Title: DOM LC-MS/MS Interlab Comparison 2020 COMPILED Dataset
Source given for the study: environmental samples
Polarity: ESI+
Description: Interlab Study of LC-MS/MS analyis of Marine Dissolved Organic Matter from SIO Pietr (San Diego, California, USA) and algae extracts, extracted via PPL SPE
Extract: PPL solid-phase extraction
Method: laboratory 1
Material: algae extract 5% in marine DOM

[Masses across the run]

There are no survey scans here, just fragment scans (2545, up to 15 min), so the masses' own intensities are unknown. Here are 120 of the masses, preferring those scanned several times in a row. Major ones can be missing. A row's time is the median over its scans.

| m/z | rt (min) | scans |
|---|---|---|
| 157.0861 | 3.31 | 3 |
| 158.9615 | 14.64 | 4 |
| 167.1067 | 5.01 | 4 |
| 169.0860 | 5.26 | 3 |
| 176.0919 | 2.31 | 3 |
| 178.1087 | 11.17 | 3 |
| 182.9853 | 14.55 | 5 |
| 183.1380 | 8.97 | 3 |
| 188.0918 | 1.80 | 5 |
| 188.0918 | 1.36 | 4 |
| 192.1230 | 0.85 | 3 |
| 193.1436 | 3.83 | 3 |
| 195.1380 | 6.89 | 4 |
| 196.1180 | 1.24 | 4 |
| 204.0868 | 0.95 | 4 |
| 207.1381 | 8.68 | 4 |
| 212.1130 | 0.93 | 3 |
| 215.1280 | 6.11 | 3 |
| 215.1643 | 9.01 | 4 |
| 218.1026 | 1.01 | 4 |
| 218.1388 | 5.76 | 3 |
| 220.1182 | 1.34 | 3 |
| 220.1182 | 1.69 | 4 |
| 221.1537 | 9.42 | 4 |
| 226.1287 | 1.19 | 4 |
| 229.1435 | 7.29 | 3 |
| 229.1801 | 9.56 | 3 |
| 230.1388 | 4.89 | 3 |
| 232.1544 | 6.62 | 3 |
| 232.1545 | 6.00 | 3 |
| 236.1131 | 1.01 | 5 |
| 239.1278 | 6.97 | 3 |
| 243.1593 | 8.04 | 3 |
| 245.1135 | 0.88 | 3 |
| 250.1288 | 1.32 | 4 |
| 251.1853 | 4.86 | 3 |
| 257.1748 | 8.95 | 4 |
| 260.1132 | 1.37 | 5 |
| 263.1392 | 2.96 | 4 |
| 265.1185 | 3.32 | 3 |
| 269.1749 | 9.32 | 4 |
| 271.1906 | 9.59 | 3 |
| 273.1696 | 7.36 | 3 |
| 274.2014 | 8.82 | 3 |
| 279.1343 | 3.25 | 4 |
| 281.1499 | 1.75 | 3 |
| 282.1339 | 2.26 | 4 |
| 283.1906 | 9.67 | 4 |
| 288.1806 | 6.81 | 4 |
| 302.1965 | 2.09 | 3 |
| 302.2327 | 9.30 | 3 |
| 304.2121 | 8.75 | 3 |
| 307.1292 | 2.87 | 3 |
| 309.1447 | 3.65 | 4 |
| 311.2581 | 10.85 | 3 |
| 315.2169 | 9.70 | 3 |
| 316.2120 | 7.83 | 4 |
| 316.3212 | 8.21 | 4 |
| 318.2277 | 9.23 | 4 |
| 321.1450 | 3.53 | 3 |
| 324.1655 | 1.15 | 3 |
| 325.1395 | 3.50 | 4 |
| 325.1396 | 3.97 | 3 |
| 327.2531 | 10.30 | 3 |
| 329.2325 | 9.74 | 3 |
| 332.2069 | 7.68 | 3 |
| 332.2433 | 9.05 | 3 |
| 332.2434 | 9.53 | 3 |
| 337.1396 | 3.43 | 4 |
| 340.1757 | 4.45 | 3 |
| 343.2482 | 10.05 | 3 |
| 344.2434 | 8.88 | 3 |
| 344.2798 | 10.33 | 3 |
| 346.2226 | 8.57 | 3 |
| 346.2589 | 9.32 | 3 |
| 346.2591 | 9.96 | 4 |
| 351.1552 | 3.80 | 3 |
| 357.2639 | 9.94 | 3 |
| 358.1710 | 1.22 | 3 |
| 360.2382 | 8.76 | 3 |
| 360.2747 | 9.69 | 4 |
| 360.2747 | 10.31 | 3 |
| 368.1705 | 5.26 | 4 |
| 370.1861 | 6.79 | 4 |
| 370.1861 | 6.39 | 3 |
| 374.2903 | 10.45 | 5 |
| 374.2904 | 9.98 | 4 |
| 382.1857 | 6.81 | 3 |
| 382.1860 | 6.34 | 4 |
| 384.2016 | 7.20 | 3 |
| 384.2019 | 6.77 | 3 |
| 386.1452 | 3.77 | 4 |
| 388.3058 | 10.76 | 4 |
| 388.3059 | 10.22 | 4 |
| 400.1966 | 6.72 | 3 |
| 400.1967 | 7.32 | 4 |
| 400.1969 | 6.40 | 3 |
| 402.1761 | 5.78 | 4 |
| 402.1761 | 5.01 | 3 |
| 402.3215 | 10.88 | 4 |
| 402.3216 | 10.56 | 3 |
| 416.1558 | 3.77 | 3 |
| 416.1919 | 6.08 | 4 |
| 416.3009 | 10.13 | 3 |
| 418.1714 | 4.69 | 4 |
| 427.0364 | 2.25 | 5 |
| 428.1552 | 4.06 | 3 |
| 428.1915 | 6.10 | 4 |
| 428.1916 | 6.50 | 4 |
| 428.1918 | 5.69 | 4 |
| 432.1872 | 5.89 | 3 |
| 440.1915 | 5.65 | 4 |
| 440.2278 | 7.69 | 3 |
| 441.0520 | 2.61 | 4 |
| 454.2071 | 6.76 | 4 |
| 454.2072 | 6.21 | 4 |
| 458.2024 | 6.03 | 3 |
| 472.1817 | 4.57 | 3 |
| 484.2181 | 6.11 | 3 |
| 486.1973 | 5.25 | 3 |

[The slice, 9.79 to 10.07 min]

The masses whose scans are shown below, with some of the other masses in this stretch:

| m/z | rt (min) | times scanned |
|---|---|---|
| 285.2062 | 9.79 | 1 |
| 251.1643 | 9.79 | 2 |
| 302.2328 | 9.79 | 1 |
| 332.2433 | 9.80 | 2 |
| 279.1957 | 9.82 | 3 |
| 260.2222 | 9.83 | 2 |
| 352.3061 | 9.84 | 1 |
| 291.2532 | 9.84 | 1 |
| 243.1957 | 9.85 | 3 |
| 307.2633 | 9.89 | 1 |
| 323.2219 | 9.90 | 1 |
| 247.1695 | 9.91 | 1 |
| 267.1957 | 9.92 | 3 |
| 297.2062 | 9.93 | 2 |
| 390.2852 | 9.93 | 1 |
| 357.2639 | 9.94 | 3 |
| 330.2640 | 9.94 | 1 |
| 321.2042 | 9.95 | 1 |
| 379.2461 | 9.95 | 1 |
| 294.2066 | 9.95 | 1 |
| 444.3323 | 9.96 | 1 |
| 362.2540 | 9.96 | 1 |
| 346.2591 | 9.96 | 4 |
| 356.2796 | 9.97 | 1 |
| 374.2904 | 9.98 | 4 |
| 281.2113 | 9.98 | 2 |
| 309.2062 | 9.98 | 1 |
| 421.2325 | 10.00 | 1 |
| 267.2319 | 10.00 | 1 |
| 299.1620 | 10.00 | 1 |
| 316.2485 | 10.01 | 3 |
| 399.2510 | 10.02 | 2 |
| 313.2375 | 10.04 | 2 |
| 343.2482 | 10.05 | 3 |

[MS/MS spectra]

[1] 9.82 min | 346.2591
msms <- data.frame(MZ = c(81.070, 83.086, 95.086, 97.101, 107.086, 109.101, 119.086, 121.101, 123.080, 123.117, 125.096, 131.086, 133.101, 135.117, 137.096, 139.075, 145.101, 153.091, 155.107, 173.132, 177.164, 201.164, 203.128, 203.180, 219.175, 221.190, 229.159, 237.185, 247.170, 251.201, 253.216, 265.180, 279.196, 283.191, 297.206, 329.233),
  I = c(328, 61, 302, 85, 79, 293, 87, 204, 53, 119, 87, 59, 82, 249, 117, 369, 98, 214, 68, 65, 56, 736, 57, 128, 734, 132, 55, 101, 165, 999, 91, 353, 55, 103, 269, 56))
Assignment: The ion is C18H36NO5+. Confidence 1.00.
Peak assignments:
  329.233 C18H33O5+ (NH3 lost)
  297.206 C17H29O4+
  283.191 C16H27O4+
  279.196 C17H27O3+
  265.180 C16H25O3+
  253.216 C16H29O2+ (C2H7NO3 lost)
  251.201 C16H27O2+
  247.170 C16H23O2+
  237.185 C15H25O2+
  229.159 C16H21O+
  221.190 C15H25O+
  219.175 C15H23O+
  203.180 C15H23+
  203.128 C10H19O4+ (C8H17NO lost)
  201.164 C15H21+
  177.164 C13H21+
  173.132 C13H17+
  155.107 C9H15O2+ (C9H21NO3 lost)
  153.091 C9H13O2+
  145.101 C11H13+
  139.075 C8H11O2+
  137.096 C9H13O+
  135.117 C10H15+
  133.101 C10H13+
  131.086 C10H11+
  125.096 C8H13O+
  123.117 C9H15+
  123.080 C8H11O+
  121.101 C9H13+
  119.086 C9H11+
  109.101 C8H13+
  107.086 C8H11+
  97.101 C7H13+
  95.086 C7H11+
  83.086 C6H11+
  81.070 C6H9+

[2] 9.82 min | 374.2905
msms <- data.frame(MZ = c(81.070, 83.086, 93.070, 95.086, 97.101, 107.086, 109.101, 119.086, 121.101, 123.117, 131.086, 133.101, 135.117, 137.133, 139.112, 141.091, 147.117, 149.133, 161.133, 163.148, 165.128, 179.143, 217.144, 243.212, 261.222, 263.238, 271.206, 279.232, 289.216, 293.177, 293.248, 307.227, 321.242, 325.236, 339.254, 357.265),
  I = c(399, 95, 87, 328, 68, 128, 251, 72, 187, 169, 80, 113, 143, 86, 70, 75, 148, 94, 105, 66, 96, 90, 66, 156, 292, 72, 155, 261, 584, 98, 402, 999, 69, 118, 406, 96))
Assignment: The ion is C20H40NO5+. Confidence 1.00.
Peak assignments:
  357.265 C20H37O5+ (NH3 lost)
  339.254 C20H35O4+ (H2O + NH3 lost)
  321.242 C20H33O3+ (2 H2O + NH3 lost)
  307.227 C19H31O3+
  293.248 C19H33O2+
  289.216 C19H29O2+
  279.232 C18H31O2+
  271.206 C19H27O+
  263.238 C18H31O+
  261.222 C18H29O+
  243.212 C18H27+
  217.144 C11H21O4+ (C9H19NO lost)
  179.143 C12H19O+
  165.128 C11H17O+
  163.148 C12H19+
  161.133 C12H17+
  149.133 C11H17+
  147.117 C11H15+
  141.091 C8H13O2+
  139.112 C9H15O+
  137.133 C10H17+
  135.117 C10H15+
  133.101 C10H13+
  131.086 C10H11+
  123.117 C9H15+
  121.101 C9H13+
  119.086 C9H11+
  109.101 C8H13+
  107.086 C8H11+
  97.101 C7H13+
  95.086 C7H11+
  93.070 C7H9+
  83.086 C6H11+
  81.070 C6H9+

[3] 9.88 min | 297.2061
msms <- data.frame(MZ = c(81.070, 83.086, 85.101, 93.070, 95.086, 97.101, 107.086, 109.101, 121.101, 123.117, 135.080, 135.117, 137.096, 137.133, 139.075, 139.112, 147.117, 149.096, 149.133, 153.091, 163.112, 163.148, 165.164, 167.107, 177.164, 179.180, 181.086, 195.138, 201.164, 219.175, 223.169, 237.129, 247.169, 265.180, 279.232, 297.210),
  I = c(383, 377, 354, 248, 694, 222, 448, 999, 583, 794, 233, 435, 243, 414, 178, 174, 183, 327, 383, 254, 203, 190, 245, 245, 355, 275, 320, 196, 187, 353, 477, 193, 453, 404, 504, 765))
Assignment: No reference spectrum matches. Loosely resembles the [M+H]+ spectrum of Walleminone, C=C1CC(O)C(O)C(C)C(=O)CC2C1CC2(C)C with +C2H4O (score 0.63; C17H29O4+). Tentative formulas, best first: C17H29O4+ 0.85. Top candidate: [M+H]+ of C17H28O4. Under C17H29O4+: assigned ions: 265.180 C16H25O3+, 247.169 C16H23O2+, 223.169 C14H23O2+, 219.175 C15H23O+, 201.164 C15H21+, 195.138 C12H19O2+, 181.086 C10H13O3+, 179.180 C13H23+, 177.164 C13H21+, 167.107 C10H15O2+, 165.164 C12H21+, 163.148 C12H19+, 163.112 C11H15O+, 153.091 C9H13O2+, 149.133 C11H17+, 149.096 C10H13O+, 147.117 C11H15+, 139.112 C9H15O+, 139.075 C8H11O2+, 137.133 C10H17+, 137.096 C9H13O+, 135.117 C10H15+, 135.080 C9H11O+, 123.117 C9H15+, 121.101 C9H13+, 109.101 C8H13+, 107.086 C8H11+, 97.101 C7H13+, 95.086 C7H11+, 93.070 C7H9+, 85.101 C6H13+, 83.086 C6H11+, 81.070 C6H9+. Mass differences fit CH4O to 265.180, C5H8O4 to 165.164.

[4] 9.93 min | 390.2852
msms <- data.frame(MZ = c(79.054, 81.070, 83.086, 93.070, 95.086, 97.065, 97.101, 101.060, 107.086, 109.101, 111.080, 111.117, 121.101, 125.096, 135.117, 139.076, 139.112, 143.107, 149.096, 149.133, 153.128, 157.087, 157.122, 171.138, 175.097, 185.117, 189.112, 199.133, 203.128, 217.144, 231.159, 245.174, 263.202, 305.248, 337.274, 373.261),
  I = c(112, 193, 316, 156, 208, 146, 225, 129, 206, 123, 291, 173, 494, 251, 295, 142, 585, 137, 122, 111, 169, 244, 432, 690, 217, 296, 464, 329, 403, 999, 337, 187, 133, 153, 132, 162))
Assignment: Likely formula C20H36O6 ([M+NH4]+, ion C20H40NO6+). Confidence 0.95.
Peak assignments:
  231.159 C12H23O4+ (C8H17NO2 lost)
  217.144 C11H21O4+ (C9H19NO2 lost)
  203.128 C10H19O4+ (C10H21NO2 lost)
  199.133 C11H19O3+ (C9H21NO3 lost)
  189.112 C9H17O4+
  185.117 C10H17O3+
  175.097 C8H15O4+
  171.138 C10H19O2+
  157.122 C9H17O2+
  157.087 C8H13O3+
  153.128 C10H17O+
  149.133 C11H17+
  149.096 C10H13O+
  143.107 C8H15O2+
  139.112 C9H15O+
  139.076 C8H11O2+
  135.117 C10H15+
  125.096 C8H13O+
  121.101 C9H13+
  111.117 C8H15+
  111.080 C7H11O+
  109.101 C8H13+
  107.086 C8H11+
  101.060 C5H9O2+
  97.101 C7H13+
  97.065 C6H9O+
  95.086 C7H11+
  93.070 C7H9+
  83.086 C6H11+
  81.070 C6H9+
  79.054 C6H7+

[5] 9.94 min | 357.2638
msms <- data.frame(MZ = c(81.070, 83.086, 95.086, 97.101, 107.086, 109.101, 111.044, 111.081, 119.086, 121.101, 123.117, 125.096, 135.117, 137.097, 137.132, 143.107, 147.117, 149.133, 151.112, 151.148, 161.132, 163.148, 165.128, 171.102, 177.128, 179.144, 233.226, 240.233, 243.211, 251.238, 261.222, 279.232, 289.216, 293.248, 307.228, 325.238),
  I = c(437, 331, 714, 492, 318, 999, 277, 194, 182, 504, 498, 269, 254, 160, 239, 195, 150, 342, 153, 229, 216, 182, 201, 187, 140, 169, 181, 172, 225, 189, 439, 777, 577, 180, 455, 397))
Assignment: Likely formula C20H36O5 ([M+H]+, ion C20H37O5+). Confidence 0.94.
Peak assignments:
  325.238 C19H33O4+ (CH4O lost)
  307.228 C19H31O3+
  293.248 C19H33O2+ (CH2O2 + H2O lost)
  289.216 C19H29O2+
  279.232 C18H31O2+ (C2H6O3 lost)
  261.222 C18H29O+
  251.238 C17H31O+ (C3H6O4 lost)
  243.211 C18H27+
  233.226 C17H29+ (C3H8O5 lost)
  179.144 C12H19O+ (C8H18O4 lost)
  177.128 C12H17O+
  171.102 C9H15O3+ (C11H22O2 lost)
  165.128 C11H17O+ (C9H20O4 lost)
  163.148 C12H19+ (C8H18O5 lost)
  161.132 C12H17+
  151.148 C11H19+
  151.112 C10H15O+
  149.133 C11H17+
  147.117 C11H15+
  143.107 C8H15O2+
  137.132 C10H17+
  137.097 C9H13O+
  135.117 C10H15+
  125.096 C8H13O+
  123.117 C9H15+
  121.101 C9H13+
  119.086 C9H11+
  111.081 C7H11O+
  111.044 C6H7O2+
  109.101 C8H13+
  107.086 C8H11+
  97.101 C7H13+
  95.086 C7H11+
  83.086 C6H11+
  81.070 C6H9+

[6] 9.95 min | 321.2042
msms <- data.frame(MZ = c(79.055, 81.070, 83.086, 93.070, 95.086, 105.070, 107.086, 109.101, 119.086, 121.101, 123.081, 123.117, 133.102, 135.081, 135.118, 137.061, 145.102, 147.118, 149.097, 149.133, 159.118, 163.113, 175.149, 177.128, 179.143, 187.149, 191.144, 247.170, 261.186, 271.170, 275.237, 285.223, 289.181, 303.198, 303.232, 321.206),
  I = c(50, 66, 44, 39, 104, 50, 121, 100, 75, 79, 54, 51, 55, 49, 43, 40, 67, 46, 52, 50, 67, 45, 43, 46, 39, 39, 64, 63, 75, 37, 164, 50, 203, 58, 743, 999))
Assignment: The ion is C17H30NaO4+. Another ion of the same compound would help confirm this.

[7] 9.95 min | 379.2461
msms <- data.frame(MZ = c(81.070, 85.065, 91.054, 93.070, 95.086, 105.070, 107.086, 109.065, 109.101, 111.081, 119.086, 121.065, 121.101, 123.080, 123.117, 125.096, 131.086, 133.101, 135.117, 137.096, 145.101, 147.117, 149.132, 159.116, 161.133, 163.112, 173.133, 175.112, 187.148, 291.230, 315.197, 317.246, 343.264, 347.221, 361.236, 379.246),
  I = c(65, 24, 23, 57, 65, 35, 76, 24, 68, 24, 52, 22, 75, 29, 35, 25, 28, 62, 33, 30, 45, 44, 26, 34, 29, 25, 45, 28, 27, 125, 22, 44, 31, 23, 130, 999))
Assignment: Appears at about the same time as scan 5, and together they fit one molecule, C20H36O5, as [M+H]+ there and [M+Na]+ here. That would make the ion C20H36NaO5+.
Peak assignments:
  379.246 precursor
  361.236 C20H34NaO4+ (H2O lost)
  317.246 C19H34NaO2+ (CH2O3 lost)
  291.230 C17H32NaO2+ (C3H4O3 lost)
  187.148 C14H19+
  175.112 C12H15O+
  173.133 C13H17+
  163.112 C11H15O+
  161.133 C12H17+
  159.116 C12H15+
  149.132 C11H17+
  147.117 C11H15+
  145.101 C11H13+
  137.096 C9H13O+
  135.117 C10H15+
  133.101 C10H13+
  131.086 C10H11+
  125.096 C8H13O+
  123.117 C9H15+
  123.080 C8H11O+
  121.101 C9H13+
  121.065 C8H9O+
  119.086 C9H11+
  111.081 C7H11O+
  109.101 C8H13+
  109.065 C7H9O+
  107.086 C8H11+
  105.070 C8H9+
  95.086 C7H11+
  93.070 C7H9+
  91.054 C7H7+
  85.065 C5H9O+
  81.070 C6H9+

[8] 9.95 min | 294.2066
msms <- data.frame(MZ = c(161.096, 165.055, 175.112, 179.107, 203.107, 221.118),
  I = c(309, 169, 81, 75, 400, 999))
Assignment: The ion is C17H28NO3+. Confidence 1.00.
Peak assignments:
  221.118 C13H17O3+ (C4H11N lost)
  179.107 C11H15O2+ (C6H13NO lost)
  175.112 C12H15O+ (C5H13NO2 lost)
  165.055 C9H9O3+ (C8H19N lost)
  161.096 C11H13O+ (C6H15NO2 lost)

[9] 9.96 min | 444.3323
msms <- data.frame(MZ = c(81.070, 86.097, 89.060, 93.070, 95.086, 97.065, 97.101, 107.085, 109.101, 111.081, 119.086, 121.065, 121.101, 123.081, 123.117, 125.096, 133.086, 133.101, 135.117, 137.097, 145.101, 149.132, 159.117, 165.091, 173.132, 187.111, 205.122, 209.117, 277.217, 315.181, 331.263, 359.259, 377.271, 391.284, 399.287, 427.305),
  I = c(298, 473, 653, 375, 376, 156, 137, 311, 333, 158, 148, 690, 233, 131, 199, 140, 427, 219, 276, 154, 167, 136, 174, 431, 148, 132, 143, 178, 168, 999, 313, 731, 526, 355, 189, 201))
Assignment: The ion is C24H46NO6+. Confidence 0.99.
Peak assignments:
  391.284 C24H39O4+ (2 H2O + NH3 lost)
  359.259 C23H35O3+
  331.263 C22H35O2+
  315.181 C16H27O6+ (C8H19N lost)
  209.117 C12H17O3+
  205.122 C13H17O2+
  187.111 C13H15O+
  173.132 C13H17+
  165.091 C10H13O2+
  159.117 C12H15+
  149.132 C11H17+
  145.101 C11H13+
  137.097 C9H13O+
  135.117 C10H15+
  133.101 C10H13+
  125.096 C8H13O+
  123.117 C9H15+
  123.081 C8H11O+
  121.101 C9H13+
  121.065 C8H9O+
  119.086 C9H11+
  111.081 C7H11O+
  109.101 C8H13+
  107.085 C8H11+
  97.101 C7H13+
  97.065 C6H9O+
  95.086 C7H11+
  93.070 C7H9+
  81.070 C6H9+

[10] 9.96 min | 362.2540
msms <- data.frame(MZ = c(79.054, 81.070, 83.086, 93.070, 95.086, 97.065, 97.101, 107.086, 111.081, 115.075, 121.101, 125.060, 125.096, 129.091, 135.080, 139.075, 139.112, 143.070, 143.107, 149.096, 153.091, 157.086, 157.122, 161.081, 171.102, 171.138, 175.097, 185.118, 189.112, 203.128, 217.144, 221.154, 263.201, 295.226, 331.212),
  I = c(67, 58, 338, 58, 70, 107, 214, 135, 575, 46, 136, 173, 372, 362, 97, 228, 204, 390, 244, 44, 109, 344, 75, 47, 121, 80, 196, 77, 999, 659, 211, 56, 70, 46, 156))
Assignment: The ion is C18H36NO6+. Confidence 0.99. Likely class: Fatty Acyls.
Peak assignments:
  331.212 C17H31O6+ (CH5N lost)
  263.201 C17H27O2+
  217.144 C11H21O4+ (C7H15NO2 lost)
  203.128 C10H19O4+ (C8H17NO2 lost)
  189.112 C9H17O4+ (C9H19NO2 lost)
  185.118 C10H17O3+ (C8H19NO3 lost)
  175.097 C8H15O4+ (C10H21NO2 lost)
  171.138 C10H19O2+ (C8H17NO4 lost)
  171.102 C9H15O3+ (C9H21NO3 lost)
  161.081 C7H13O4+
  157.122 C9H17O2+
  157.086 C8H13O3+
  153.091 C9H13O2+
  149.096 C10H13O+
  143.107 C8H15O2+
  143.070 C7H11O3+
  139.112 C9H15O+
  139.075 C8H11O2+
  135.080 C9H11O+
  129.091 C7H13O2+
  125.096 C8H13O+
  125.060 C7H9O2+
  121.101 C9H13+
  115.075 C6H11O2+
  111.081 C7H11O+
  107.086 C8H11+
  97.101 C7H13+
  97.065 C6H9O+
  95.086 C7H11+
  93.070 C7H9+
  83.086 C6H11+
  81.070 C6H9+
  79.054 C6H7+

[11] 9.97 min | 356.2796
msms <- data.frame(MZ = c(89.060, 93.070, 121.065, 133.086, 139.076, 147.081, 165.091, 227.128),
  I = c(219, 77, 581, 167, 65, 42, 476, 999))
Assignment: [M+NH4]+ of C20H34O4; best candidate, uncertain: CC(C)(C)CC(C)(C)c1ccc(OCCOCCOCCO)cc1. Confidence 0.63. Likely class: Benzene and substituted derivatives.
Candidates for C20H34O4 [M+NH4]+, with the chance of each:
  CC(C)(C)CC(C)(C)c1ccc(OCCOCCOCCO)cc1, p=0.63
  CCCCCC(C)(C)c1ccc(OCCOCCOCCO)cc1, p=0.06
  not listed, p=0.31
Peak assignments:
  227.128 C12H19O4+ (C8H19N lost)
  165.091 C10H13O2+
  147.081 C10H11O+
  139.076 C8H11O2+
  121.065 C8H9O+
  93.070 C7H9+

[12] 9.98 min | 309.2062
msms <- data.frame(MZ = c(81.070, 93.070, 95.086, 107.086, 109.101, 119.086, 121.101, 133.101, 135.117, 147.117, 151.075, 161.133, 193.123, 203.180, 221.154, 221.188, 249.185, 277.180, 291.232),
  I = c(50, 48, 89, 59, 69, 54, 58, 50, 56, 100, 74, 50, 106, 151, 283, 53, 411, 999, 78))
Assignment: Likely formula C18H28O4 ([M+H]+, ion C18H29O4+). Confidence 0.85.
Peak assignments:
  277.180 C17H25O3+ (CH4O lost)
  249.185 C16H25O2+ (C2H4O2 lost)
  221.154 C14H21O2+ (C4H8O2 lost)
  203.180 C15H23+ (C3H6O4 lost)
  193.123 C12H17O2+ (C6H12O2 lost)
  161.133 C12H17+ (C6H12O4 lost)
  151.075 C9H11O2+ (C9H18O2 lost)
  147.117 C11H15+ (C7H14O4 lost)
  135.117 C10H15+ (C8H14O4 lost)
  133.101 C10H13+ (C8H16O4 lost)
  121.101 C9H13+ (C9H16O4 lost)
  119.086 C9H11+ (C9H18O4 lost)
  109.101 C8H13+
  107.086 C8H11+
  95.086 C7H11+
  93.070 C7H9+
  81.070 C6H9+

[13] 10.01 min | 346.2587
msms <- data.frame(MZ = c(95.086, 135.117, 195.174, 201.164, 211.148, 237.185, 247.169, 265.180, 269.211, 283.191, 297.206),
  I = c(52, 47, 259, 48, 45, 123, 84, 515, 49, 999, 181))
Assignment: Likely formula C18H32O5 ([M+NH4]+, ion C18H36NO5+). Confidence 0.98.
Peak assignments:
  297.206 C17H29O4+
  283.191 C16H27O4+
  269.211 C16H29O3+ (C2H7NO2 lost)
  265.180 C16H25O3+
  247.169 C16H23O2+
  237.185 C15H25O2+
  201.164 C15H21+
  195.174 C13H23O+ (C5H13NO4 lost)
  135.117 C10H15+
  95.086 C7H11+

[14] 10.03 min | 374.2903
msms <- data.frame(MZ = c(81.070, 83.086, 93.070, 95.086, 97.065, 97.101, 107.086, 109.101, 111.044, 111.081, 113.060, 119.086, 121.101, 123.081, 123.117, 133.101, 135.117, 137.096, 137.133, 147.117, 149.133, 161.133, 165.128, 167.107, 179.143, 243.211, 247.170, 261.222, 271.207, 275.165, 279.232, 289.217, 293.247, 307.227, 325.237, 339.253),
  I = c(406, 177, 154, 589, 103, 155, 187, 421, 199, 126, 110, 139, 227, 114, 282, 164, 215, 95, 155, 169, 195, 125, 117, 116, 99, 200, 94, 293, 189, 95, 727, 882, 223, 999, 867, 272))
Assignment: Appears at about the same time as scan 5, and together they fit one molecule, C20H36O5, as [M+H]+ there and [M+NH4]+ here. That would make the ion C20H40NO5+.
Peak assignments:
  339.253 C20H35O4+ (H2O + NH3 lost)
  325.237 C19H33O4+
  307.227 C19H31O3+
  293.247 C19H33O2+
  289.217 C19H29O2+
  279.232 C18H31O2+
  271.207 C19H27O+
  261.222 C18H29O+
  243.211 C18H27+
  179.143 C12H19O+
  167.107 C10H15O2+
  165.128 C11H17O+
  161.133 C12H17+
  149.133 C11H17+
  147.117 C11H15+
  137.133 C10H17+
  137.096 C9H13O+
  135.117 C10H15+
  133.101 C10H13+
  123.117 C9H15+
  123.081 C8H11O+
  121.101 C9H13+
  119.086 C9H11+
  113.060 C6H9O2+
  111.081 C7H11O+
  111.044 C6H7O2+
  109.101 C8H13+
  107.086 C8H11+
  97.101 C7H13+
  97.065 C6H9O+
  95.086 C7H11+
  93.070 C7H9+
  83.086 C6H11+
  81.070 C6H9+

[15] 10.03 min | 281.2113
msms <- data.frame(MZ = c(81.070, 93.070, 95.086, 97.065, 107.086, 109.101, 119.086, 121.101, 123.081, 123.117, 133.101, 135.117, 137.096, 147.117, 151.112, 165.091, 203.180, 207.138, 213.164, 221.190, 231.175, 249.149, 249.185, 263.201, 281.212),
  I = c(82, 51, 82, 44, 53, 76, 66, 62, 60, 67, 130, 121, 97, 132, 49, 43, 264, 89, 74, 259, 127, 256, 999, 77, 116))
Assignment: The ion is C17H29O3+. Confidence 1.00.
Peak assignments:
  281.212 precursor
  263.201 C17H27O2+ (H2O lost)
  249.185 C16H25O2+ (CH4O lost)
  231.175 C16H23O+
  221.190 C15H25O+ (C2H4O2 lost)
  213.164 C16H21+
  207.138 C13H19O2+ (C4H10O lost)
  203.180 C15H23+ (C2H6O3 lost)
  165.091 C10H13O2+ (C7H16O lost)
  151.112 C10H15O+ (C7H14O2 lost)
  147.117 C11H15+ (C6H14O3 lost)
  137.096 C9H13O+ (C8H16O2 lost)
  135.117 C10H15+ (C7H14O3 lost)
  133.101 C10H13+ (C7H16O3 lost)
  123.117 C9H15+ (C8H14O3 lost)
  123.081 C8H11O+ (C9H18O2 lost)
  121.101 C9H13+ (C8H16O3 lost)
  119.086 C9H11+ (C8H18O3 lost)
  109.101 C8H13+ (C9H16O3 lost)
  107.086 C8H11+ (C9H18O3 lost)
  97.065 C6H9O+ (C11H20O2 lost)
  95.086 C7H11+ (C10H18O3 lost)
  93.070 C7H9+ (C10H20O3 lost)
  81.070 C6H9+

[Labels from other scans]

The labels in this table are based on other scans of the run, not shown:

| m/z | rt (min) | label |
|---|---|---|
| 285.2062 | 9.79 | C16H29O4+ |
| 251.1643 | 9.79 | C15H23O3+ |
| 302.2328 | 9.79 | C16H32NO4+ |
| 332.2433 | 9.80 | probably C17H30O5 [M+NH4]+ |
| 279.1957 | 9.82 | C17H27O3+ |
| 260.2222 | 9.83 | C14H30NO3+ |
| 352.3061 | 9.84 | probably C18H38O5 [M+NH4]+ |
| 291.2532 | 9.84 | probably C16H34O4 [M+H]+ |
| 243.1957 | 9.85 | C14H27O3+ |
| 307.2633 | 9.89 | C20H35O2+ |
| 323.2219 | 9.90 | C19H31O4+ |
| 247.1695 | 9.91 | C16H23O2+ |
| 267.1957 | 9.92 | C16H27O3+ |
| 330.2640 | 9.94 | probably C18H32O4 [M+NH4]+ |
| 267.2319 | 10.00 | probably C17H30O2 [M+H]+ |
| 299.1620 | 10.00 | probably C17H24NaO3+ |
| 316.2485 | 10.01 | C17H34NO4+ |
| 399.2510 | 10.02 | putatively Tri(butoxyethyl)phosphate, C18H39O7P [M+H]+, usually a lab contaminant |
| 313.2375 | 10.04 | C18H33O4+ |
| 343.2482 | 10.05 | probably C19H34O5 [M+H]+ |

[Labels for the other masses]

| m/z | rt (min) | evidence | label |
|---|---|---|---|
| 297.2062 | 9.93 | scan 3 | not assigned |
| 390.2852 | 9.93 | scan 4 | probably C20H36O6 [M+NH4]+ |
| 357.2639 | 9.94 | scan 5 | probably C20H36O5 [M+H]+ |
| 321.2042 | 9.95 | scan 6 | probably C17H30NaO4+ |
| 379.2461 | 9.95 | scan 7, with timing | probably [M+Na]+ of the molecule that gives 357.2639 (C20H36O5) |
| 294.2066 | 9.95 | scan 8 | C17H28NO3+ |
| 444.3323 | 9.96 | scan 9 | C24H46NO6+ |
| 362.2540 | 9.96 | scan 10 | C18H36NO6+ |
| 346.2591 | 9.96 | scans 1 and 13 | probably C18H32O5 [M+NH4]+ |
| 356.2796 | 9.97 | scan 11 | tentatively CC(C)(C)CC(C)(C)c1ccc(OCCOCCOCCO)cc1, C20H34O4 [M+NH4]+, usually a lab contaminant |
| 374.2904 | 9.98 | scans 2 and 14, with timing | probably [M+NH4]+ of the molecule that gives 357.2639 (C20H36O5) |
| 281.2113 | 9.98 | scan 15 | C17H29O3+ |
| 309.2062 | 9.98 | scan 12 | probably C18H28O4 [M+H]+ |
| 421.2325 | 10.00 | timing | probably [M+Na]+ of the molecule that gives 399.2510 (putatively Tri(butoxyethyl)phosphate), usually a lab contaminant |

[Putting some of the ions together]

- At 9.94 min, 3 masses probably come from one molecule, C20H36O5: 357.2639 [M+H]+, 379.2461 [M+Na]+ and 374.2904 [M+NH4]+.
- At 10.02 min, 2 masses probably come from one molecule, putatively Tri(butoxyethyl)phosphate (C18H39O7P), usually a lab contaminant: 399.2510 [M+H]+ and 421.2325 [M+Na]+.